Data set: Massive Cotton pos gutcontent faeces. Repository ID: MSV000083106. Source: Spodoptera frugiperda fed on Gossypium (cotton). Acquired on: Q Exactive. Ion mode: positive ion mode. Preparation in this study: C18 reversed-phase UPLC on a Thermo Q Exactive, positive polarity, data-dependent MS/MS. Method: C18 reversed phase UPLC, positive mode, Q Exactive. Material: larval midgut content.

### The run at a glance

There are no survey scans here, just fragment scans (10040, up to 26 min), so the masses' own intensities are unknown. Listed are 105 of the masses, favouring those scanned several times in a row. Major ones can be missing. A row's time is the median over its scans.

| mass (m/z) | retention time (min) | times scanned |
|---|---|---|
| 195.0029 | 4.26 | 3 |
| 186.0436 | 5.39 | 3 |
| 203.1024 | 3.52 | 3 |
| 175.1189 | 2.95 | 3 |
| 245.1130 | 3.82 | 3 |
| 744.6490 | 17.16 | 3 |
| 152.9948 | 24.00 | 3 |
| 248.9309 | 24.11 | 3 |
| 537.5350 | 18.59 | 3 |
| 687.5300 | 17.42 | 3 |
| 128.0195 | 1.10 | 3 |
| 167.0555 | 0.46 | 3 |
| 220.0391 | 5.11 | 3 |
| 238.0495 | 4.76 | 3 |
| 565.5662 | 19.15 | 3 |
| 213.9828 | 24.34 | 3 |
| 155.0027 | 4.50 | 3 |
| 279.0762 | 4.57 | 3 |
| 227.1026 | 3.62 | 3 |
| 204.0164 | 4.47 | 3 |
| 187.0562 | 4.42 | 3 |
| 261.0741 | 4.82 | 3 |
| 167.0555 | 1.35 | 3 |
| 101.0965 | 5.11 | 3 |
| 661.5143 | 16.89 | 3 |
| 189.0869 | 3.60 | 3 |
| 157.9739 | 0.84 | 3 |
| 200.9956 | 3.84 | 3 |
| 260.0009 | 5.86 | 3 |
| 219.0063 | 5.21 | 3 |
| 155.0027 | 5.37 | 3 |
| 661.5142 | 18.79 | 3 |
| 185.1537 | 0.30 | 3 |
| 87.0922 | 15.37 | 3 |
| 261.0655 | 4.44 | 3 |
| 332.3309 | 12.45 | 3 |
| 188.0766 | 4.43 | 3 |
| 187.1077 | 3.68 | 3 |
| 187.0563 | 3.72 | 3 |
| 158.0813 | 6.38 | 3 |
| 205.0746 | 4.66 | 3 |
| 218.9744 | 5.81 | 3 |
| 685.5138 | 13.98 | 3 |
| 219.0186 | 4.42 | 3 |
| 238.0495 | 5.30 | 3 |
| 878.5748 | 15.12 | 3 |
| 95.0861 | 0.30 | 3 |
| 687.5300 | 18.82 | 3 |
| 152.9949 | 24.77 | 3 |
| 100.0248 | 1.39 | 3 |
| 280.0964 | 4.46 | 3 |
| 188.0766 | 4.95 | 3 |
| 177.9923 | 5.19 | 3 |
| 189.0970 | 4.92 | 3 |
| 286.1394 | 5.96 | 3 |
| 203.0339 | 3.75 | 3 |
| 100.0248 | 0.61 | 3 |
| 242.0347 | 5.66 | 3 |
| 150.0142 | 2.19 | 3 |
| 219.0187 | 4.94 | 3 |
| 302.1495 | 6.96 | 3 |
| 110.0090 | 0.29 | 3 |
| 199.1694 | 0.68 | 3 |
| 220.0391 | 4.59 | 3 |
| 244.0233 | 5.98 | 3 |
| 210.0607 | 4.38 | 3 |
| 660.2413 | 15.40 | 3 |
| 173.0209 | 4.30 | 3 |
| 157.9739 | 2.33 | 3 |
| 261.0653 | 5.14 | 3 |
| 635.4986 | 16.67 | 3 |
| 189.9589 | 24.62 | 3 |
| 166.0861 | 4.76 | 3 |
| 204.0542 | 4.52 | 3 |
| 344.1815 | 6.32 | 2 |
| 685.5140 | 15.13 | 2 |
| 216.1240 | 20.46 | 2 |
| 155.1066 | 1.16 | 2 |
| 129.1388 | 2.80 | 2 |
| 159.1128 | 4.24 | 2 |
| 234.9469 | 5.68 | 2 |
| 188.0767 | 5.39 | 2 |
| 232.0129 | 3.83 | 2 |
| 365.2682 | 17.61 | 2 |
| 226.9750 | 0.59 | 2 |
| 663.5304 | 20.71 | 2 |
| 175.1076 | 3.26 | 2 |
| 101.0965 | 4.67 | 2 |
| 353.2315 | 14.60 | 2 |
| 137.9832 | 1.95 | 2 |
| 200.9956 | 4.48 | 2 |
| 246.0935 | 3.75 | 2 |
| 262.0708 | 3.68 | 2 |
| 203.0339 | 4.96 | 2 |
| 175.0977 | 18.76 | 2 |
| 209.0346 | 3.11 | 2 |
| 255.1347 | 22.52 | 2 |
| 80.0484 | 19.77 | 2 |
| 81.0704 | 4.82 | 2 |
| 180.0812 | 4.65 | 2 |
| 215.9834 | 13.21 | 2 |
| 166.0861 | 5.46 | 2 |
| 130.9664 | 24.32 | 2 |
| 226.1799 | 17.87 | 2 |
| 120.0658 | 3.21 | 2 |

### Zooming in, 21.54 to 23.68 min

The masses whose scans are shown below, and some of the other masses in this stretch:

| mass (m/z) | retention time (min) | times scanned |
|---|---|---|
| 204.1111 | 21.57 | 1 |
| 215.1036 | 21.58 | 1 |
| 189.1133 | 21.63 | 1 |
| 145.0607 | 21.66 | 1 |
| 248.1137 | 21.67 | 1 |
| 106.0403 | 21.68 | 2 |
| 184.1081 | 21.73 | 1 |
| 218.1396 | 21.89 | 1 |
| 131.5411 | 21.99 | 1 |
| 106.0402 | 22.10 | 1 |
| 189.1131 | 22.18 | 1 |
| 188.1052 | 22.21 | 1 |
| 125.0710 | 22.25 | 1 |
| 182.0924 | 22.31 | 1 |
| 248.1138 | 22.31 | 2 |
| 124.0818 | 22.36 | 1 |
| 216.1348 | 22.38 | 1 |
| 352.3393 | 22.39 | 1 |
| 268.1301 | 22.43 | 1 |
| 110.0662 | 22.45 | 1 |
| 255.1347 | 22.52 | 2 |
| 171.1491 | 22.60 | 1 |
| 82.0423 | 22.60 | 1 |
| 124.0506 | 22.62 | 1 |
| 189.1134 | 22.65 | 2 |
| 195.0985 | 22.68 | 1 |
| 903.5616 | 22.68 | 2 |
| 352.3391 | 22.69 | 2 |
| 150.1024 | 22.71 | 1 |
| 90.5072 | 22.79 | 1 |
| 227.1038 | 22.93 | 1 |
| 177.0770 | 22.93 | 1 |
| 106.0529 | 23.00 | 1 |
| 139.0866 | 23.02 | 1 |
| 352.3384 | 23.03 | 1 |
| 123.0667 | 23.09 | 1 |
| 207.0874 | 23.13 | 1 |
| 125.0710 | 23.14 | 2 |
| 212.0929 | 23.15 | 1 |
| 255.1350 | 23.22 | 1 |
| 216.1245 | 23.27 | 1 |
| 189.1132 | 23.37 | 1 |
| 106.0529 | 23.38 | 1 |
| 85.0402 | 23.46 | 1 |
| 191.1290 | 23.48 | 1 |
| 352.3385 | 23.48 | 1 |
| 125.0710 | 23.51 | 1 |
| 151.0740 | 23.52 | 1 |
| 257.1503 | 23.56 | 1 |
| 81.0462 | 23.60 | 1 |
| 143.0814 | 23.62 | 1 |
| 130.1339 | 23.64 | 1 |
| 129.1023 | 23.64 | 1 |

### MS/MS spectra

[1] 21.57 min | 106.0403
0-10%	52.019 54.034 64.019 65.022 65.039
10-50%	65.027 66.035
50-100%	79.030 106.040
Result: Ion formula probably C5H4N3+.
Peaks:
m/z 106.040 C5H4N3+ precursor
m/z 79.030 C4H3N2+ loss of HCN
m/z 66.035 C4H4N+ loss of CN2
m/z 65.027 C4H3N+•

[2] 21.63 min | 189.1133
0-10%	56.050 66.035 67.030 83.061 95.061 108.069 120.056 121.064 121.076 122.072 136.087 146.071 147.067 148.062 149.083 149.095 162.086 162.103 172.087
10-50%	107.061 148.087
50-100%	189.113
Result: Ion formula C10H13N4+; adduct and structure open.
Peaks:
m/z 189.113 C10H13N4+ precursor
m/z 172.087 C10H10N3+ loss of NH3
m/z 162.103 C9H12N3+ loss of HCN
m/z 149.095 C8H11N3+•
m/z 149.083 C7H9N4+ loss of C3H4
m/z 148.087 C8H10N3+ loss of C2H3N
m/z 147.067 C7H7N4+ loss of C3H6
m/z 146.071 C8H8N3+ loss of C2H5N
m/z 122.072 C6H8N3+ loss of C4H5N
m/z 121.076 C7H9N2+ loss of C3H4N2
m/z 120.056 C6H6N3+ loss of C4H7N
m/z 107.061 C6H7N2+ loss of C4H6N2
m/z 67.030 C3H3N2+ loss of C7H10N2
m/z 66.035 C4H4N+ loss of C6H9N3
m/z 56.050 C3H6N+ loss of C7H7N3

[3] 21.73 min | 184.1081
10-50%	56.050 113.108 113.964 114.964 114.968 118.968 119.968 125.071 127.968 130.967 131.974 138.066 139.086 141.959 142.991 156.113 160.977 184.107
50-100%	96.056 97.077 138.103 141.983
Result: Ion C8H14N3O2+, likely [M+H]+ of C8H13N3O2; structure open.
Peaks:
m/z 184.107 C8H14N3O2+ precursor
m/z 156.113 C7H14N3O+ loss of CO
m/z 139.086 C7H11N2O+ loss of CH3NO
m/z 138.103 C7H12N3+ loss of CH2O2
m/z 138.066 C6H8N3O+ loss of C2H6O
m/z 125.071 C6H9N2O+ loss of C2H5NO
m/z 113.108 C6H13N2+ loss of C2HNO2
m/z 97.077 C5H9N2+ loss of C3H5NO2
m/z 96.056 C4H6N3+ loss of C4H8O2
m/z 56.050 C3H6N+ loss of C5H8N2O2

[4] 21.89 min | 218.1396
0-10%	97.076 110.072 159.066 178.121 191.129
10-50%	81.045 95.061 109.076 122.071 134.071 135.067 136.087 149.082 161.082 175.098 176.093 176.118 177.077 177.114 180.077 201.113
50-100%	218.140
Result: Ion formula C11H16N5+; adduct and structure open. Another ion of the same compound would help confirm this.
Peaks:
m/z 218.140 C11H16N5+ precursor
m/z 201.113 C11H13N4+ loss of NH3
m/z 191.129 C10H15N4+ loss of HCN
m/z 178.121 C9H14N4+•
m/z 176.118 C10H14N3+ loss of CH2N2
m/z 176.093 C8H10N5+ loss of C3H6
m/z 175.098 C9H11N4+ loss of C2H5N
m/z 161.082 C8H9N4+ loss of C3H7N
m/z 159.066 C8H7N4+ loss of C3H9N
m/z 149.082 C7H9N4+ loss of C4H7N
m/z 136.087 C7H10N3+ loss of C4H6N2
m/z 135.067 C6H7N4+ loss of C5H9N
m/z 134.071 C7H8N3+ loss of C4H8N2
m/z 122.071 C6H8N3+ loss of C5H8N2
m/z 110.072 C5H8N3+ loss of C6H8N2
m/z 109.076 C6H9N2+ loss of C5H7N3
m/z 97.076 C5H9N2+ loss of C6H7N3
m/z 95.061 C5H7N2+ loss of C6H9N3
m/z 81.045 C4H5N2+ loss of C7H11N3

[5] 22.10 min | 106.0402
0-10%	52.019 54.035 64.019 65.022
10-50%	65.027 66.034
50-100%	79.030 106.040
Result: Ion formula probably C5H4N3+.
Peaks:
m/z 106.040 C5H4N3+ precursor
m/z 79.030 C4H3N2+ loss of HCN
m/z 66.034 C4H4N+ loss of CN2
m/z 65.027 C4H3N+•
m/z 64.019 C4H2N+ loss of CH2N2

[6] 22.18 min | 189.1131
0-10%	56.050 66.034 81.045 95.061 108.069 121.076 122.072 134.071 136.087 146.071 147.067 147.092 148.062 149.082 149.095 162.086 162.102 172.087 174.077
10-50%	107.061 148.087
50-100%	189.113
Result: Ion formula C10H13N4+; adduct and structure open.
Peaks:
m/z 189.113 C10H13N4+ precursor
m/z 172.087 C10H10N3+ loss of NH3
m/z 162.102 C9H12N3+ loss of HCN
m/z 149.095 C8H11N3+•
m/z 148.087 C8H10N3+ loss of C2H3N
m/z 147.092 C9H11N2+ loss of CH2N2
m/z 147.067 C7H7N4+ loss of C3H6
m/z 146.071 C8H8N3+ loss of C2H5N
m/z 121.076 C7H9N2+ loss of C3H4N2
m/z 107.061 C6H7N2+ loss of C4H6N2
m/z 66.034 C4H4N+ loss of C6H9N3
m/z 56.050 C3H6N+ loss of C7H7N3

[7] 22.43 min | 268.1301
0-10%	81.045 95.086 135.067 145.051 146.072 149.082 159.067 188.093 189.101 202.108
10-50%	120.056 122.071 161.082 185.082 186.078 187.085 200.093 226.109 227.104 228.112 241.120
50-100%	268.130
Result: Ion formula probably C13H14N7+.
Peaks:
m/z 268.130 C13H14N7+ precursor
m/z 241.120 C12H13N6+ loss of HCN
m/z 228.112 C11H12N6+•
m/z 227.104 C11H11N6+ loss of C2H3N
m/z 226.109 C12H12N5+ loss of CH2N2
m/z 200.093 C10H10N5+ loss of C3H4N2
m/z 189.101 C9H11N5+•
m/z 188.093 C9H10N5+ loss of C4H4N2
m/z 187.085 C9H9N5+•
m/z 186.078 C9H8N5+ loss of C4H6N2
m/z 185.082 C10H9N4+ loss of C3H5N3
m/z 161.082 C8H9N4+ loss of C5H5N3
m/z 159.067 C8H7N4+ loss of C5H7N3
m/z 149.082 C7H9N4+ loss of C6H5N3
m/z 146.072 C8H8N3+ loss of C5H6N4
m/z 145.051 C7H5N4+ loss of C6H9N3
m/z 135.067 C6H7N4+ loss of C7H7N3
m/z 122.071 C6H8N3+ loss of C7H6N4
m/z 120.056 C6H6N3+ loss of C7H8N4
m/z 95.086 C7H11+ loss of C6H3N7
m/z 81.045 C4H5N2+ loss of C9H9N5

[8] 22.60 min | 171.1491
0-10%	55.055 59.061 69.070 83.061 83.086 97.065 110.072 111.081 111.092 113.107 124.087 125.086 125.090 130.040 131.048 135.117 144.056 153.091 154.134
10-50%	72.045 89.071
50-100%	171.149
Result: Ion C9H19N2O+, likely [M+H]+ of C9H18N2O; structure open.
Peaks:
m/z 171.149 C9H19N2O+ precursor
m/z 113.107 C6H13N2+ loss of C3H6O
m/z 111.092 C6H11N2+ loss of C3H8O
m/z 97.065 C6H9O+ loss of C3H10N2
m/z 89.071 C3H9N2O+ loss of C6H10
m/z 83.086 C6H11+ loss of C3H8N2O
m/z 83.061 C4H7N2+ loss of C5H12O
m/z 72.045 C3H6NO+ loss of C6H13N
m/z 59.061 C2H7N2+ loss of C7H12O
m/z 55.055 C4H7+ loss of C5H12N2O

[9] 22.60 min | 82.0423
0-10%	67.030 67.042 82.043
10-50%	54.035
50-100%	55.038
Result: Low-mass fragments fit 67.030 C3H3N2+, 54.035 C3H4N+.

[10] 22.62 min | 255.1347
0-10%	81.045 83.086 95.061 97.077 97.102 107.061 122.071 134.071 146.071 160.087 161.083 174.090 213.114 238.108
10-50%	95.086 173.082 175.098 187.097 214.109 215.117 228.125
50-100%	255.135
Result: Ion formula C13H15N6+; adduct and structure open. Another ion of the same compound would help confirm this.
Peaks:
m/z 255.135 C13H15N6+ precursor
m/z 228.125 C12H14N5+ loss of HCN
m/z 215.117 C11H13N5+•
m/z 214.109 C11H12N5+ loss of C2H3N
m/z 213.114 C12H13N4+ loss of CH2N2
m/z 187.097 C10H11N4+ loss of C3H4N2
m/z 175.098 C9H11N4+ loss of C4H4N2
m/z 174.090 C9H10N4+•
m/z 173.082 C9H9N4+ loss of C4H6N2
m/z 161.083 C8H9N4+ loss of C5H6N2
m/z 160.087 C9H10N3+ loss of C4H5N3
m/z 146.071 C8H8N3+ loss of C5H7N3
m/z 134.071 C7H8N3+ loss of C6H7N3
m/z 122.071 C6H8N3+ loss of C7H7N3
m/z 107.061 C6H7N2+ loss of C7H8N4
m/z 97.077 C5H9N2+ loss of C8H6N4
m/z 95.086 C7H11+ loss of C6H4N6
m/z 95.061 C5H7N2+ loss of C8H8N4
m/z 83.086 C6H11+ loss of C7H4N6
m/z 81.045 C4H5N2+ loss of C9H10N4

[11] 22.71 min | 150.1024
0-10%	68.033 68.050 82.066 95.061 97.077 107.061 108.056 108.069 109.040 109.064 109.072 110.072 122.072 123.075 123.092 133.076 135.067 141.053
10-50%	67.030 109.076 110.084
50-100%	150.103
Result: Ion formula C8H12N3+; adduct and structure open.
Peaks:
m/z 150.103 C8H12N3+ precursor
m/z 133.076 C8H9N2+ loss of NH3
m/z 123.092 C7H11N2+ loss of HCN
m/z 122.072 C6H8N3+ loss of C2H4
m/z 110.072 C5H8N3+ loss of C3H4
m/z 109.076 C6H9N2+ loss of C2H3N
m/z 109.064 C5H7N3+•
m/z 108.069 C6H8N2+•
m/z 108.056 C5H6N3+ loss of C3H6
m/z 107.061 C6H7N2+ loss of C2H5N
m/z 97.077 C5H9N2+ loss of C3H3N
m/z 95.061 C5H7N2+ loss of C3H5N
m/z 82.066 C5H8N+ loss of C3H4N2
m/z 68.050 C4H6N+ loss of C4H6N2
m/z 67.030 C3H3N2+ loss of C5H9N

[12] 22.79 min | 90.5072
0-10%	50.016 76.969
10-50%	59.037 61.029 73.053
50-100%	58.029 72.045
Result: Unassigned.

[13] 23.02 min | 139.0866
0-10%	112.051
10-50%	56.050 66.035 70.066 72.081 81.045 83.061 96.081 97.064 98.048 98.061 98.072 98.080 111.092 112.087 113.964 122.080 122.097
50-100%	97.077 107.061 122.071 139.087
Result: Ion C7H11N2O+, likely [M+H]+ of C7H10N2O; structure open.
Peaks:
m/z 139.087 C7H11N2O+ precursor
m/z 111.092 C6H11N2+ loss of CO
m/z 107.061 C6H7N2+ loss of CH4O
m/z 98.061 C5H8NO+ loss of C2H3N
m/z 97.077 C5H9N2+ loss of C2H2O
m/z 97.064 C6H9O+ loss of CH2N2
m/z 96.081 C6H10N+ loss of HNCO
m/z 83.061 C4H7N2+ loss of C3H4O
m/z 81.045 C4H5N2+ loss of C3H6O
m/z 72.081 C4H10N+ loss of C3HNO
m/z 70.066 C4H8N+ loss of C3H3NO
m/z 66.035 C4H4N+ loss of C3H7NO
m/z 56.050 C3H6N+ loss of C4H5NO

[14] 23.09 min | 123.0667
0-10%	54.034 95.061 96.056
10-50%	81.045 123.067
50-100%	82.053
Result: Ion formula C5H7N4+; adduct and structure open.
Peaks:
m/z 123.067 C5H7N4+ precursor
m/z 96.056 C4H6N3+ loss of HCN
m/z 81.045 C4H5N2+ loss of CH2N2

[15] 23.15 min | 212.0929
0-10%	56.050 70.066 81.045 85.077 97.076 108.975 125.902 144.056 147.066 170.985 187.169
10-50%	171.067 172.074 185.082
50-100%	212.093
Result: Ion formula C11H10N5+; adduct and structure open.
Peaks:
m/z 212.093 C11H10N5+ precursor
m/z 185.082 C10H9N4+ loss of HCN
m/z 172.074 C9H8N4+•
m/z 171.067 C9H7N4+ loss of C2H3N
m/z 144.056 C8H6N3+ loss of C3H4N2
m/z 81.045 C4H5N2+ loss of C7H5N3
m/z 56.050 C3H6N+ loss of C8H4N4

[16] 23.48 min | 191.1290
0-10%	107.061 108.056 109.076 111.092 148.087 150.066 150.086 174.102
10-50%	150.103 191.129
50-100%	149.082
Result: Ion formula C10H15N4+; adduct and structure open.
Peaks:
m/z 191.129 C10H15N4+ precursor
m/z 174.102 C10H12N3+ loss of NH3
m/z 150.103 C8H12N3+ loss of C2H3N
m/z 149.082 C7H9N4+ loss of C3H6
m/z 148.087 C8H10N3+ loss of C2H5N
m/z 109.076 C6H9N2+ loss of C4H6N2
m/z 108.056 C5H6N3+ loss of C5H9N

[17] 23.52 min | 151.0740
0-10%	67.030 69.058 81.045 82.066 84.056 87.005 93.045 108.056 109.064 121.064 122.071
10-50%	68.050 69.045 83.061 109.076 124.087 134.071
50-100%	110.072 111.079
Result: Low-mass fragments fit 134.071 C7H8N3+, 122.071 C6H8N3+, 110.072 C5H8N3+, 109.076 C6H9N2+, 83.061 C4H7N2+. Often a marker: 110.072 (histidine immonium); isomers are possible.

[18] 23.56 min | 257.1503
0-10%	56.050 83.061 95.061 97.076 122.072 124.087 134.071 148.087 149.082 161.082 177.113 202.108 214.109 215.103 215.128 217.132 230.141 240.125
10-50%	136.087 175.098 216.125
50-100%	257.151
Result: Ion formula C13H17N6+; adduct and structure open. Another ion of the same compound would help confirm this.
Peaks:
m/z 257.151 C13H17N6+ precursor
m/z 240.125 C13H14N5+ loss of NH3
m/z 230.141 C12H16N5+ loss of HCN
m/z 217.132 C11H15N5+•
m/z 216.125 C11H14N5+ loss of C2H3N
m/z 214.109 C11H12N5+ loss of C2H5N
m/z 175.098 C9H11N4+ loss of C4H6N2
m/z 161.082 C8H9N4+ loss of C5H8N2
m/z 149.082 C7H9N4+ loss of C6H8N2
m/z 148.087 C8H10N3+ loss of C5H7N3
m/z 136.087 C7H10N3+ loss of C6H7N3
m/z 134.071 C7H8N3+ loss of C6H9N3
m/z 124.087 C6H10N3+ loss of C7H7N3
m/z 122.072 C6H8N3+ loss of C7H9N3
m/z 97.076 C5H9N2+ loss of C8H8N4
m/z 95.061 C5H7N2+ loss of C8H10N4
m/z 83.061 C4H7N2+ loss of C9H10N4
m/z 56.050 C3H6N+

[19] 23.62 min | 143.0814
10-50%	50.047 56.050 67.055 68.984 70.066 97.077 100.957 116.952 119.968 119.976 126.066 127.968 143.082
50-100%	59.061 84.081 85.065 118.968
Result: Ion C6H11N2O2+, likely [M+H]+ of C6H10N2O2; structure open.
Peaks:
m/z 143.082 C6H11N2O2+ precursor
m/z 97.077 C5H9N2+ loss of CH2O2
m/z 85.065 C5H9O+ loss of CH2N2O
m/z 84.081 C5H10N+ loss of CHNO2
m/z 70.066 C4H8N+ loss of C2H3NO2
m/z 67.055 C5H7+ loss of CH4N2O2
m/z 59.061 C2H7N2+ loss of C4H4O2
m/z 56.050 C3H6N+ loss of C3H5NO2

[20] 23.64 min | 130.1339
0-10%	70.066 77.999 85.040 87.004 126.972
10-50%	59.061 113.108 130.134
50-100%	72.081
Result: Ion C6H16N3+, likely [M+H]+ of C6H15N3; structure open. Class: Organonitrogen compounds.
Peaks:
m/z 130.134 C6H16N3+ precursor
m/z 113.108 C6H13N2+ loss of NH3
m/z 72.081 C4H10N+ loss of C2H6N2
m/z 59.061 C2H7N2+ loss of C4H9N

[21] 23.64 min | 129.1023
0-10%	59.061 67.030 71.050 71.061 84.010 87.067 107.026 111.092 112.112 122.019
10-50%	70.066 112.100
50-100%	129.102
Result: Ion formula C6H13N2O+; adduct and structure open.
Peaks:
m/z 129.102 C6H13N2O+ precursor
m/z 111.092 C6H11N2+ loss of H2O
m/z 71.061 C3H7N2+ loss of C3H6O
m/z 71.050 C4H7O+ loss of C2H6N2
m/z 70.066 C4H8N+ loss of C2H5NO
m/z 67.030 C3H3N2+
m/z 59.061 C2H7N2+ loss of C4H6O

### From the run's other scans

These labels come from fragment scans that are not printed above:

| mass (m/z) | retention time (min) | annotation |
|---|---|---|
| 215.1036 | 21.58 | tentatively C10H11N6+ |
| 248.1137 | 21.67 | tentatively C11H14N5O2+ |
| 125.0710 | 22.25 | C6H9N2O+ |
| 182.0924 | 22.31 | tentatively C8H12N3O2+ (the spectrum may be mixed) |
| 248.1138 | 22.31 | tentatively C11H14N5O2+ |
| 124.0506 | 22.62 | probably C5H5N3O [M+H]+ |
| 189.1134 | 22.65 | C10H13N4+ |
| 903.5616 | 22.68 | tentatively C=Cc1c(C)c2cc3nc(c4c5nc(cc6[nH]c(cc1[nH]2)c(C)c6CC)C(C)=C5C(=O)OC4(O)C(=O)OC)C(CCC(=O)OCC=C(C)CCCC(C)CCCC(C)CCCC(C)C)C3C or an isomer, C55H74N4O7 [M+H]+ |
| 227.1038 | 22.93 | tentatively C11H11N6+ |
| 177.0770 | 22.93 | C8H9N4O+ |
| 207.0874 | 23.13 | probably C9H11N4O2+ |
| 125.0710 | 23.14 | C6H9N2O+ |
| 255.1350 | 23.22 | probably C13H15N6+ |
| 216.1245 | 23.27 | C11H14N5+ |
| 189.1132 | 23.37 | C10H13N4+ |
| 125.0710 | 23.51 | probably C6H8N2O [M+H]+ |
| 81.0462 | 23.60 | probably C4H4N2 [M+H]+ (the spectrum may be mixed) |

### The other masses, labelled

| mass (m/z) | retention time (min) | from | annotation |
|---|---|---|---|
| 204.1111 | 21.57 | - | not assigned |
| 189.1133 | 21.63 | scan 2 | C10H13N4+ |
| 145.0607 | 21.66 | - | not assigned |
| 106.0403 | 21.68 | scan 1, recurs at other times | tentatively C5H4N3+ (perhaps background, or a peak's tail) |
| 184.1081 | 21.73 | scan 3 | probably C8H13N3O2 [M+H]+ |
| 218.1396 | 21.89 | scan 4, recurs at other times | probably C11H16N5+ (perhaps background, or a peak's tail) |
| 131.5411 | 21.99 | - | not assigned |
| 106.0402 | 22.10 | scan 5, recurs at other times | tentatively C5H4N3+ (perhaps background, or a peak's tail) |
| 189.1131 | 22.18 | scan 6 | C10H13N4+ |
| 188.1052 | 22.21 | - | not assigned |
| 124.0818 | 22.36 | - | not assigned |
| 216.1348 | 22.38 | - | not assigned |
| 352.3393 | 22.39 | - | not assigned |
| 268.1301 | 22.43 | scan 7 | tentatively C13H14N7+ |
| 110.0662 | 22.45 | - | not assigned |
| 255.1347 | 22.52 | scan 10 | probably C13H15N6+ |
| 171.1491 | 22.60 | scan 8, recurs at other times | probably C9H18N2O [M+H]+ (perhaps background, or a peak's tail) |
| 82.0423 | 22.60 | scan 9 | not assigned |
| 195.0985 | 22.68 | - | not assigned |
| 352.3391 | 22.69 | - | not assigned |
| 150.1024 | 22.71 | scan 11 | C8H12N3+ |
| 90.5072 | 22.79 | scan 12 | not assigned |
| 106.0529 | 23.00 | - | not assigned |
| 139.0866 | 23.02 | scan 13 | probably C7H10N2O [M+H]+ |
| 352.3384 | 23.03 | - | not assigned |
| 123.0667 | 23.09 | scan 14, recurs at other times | C5H7N4+ (perhaps background, or a peak's tail) |
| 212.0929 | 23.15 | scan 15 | C11H10N5+ |
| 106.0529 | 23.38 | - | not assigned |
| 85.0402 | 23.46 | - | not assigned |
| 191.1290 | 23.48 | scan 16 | C10H15N4+ |
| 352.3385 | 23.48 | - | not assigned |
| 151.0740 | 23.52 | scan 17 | not assigned |
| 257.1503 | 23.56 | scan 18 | probably C13H17N6+ |
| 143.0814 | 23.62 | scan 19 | probably C6H10N2O2 [M+H]+ |
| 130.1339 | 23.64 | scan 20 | probably C6H15N3 [M+H]+ |
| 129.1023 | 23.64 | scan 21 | C6H13N2O+ |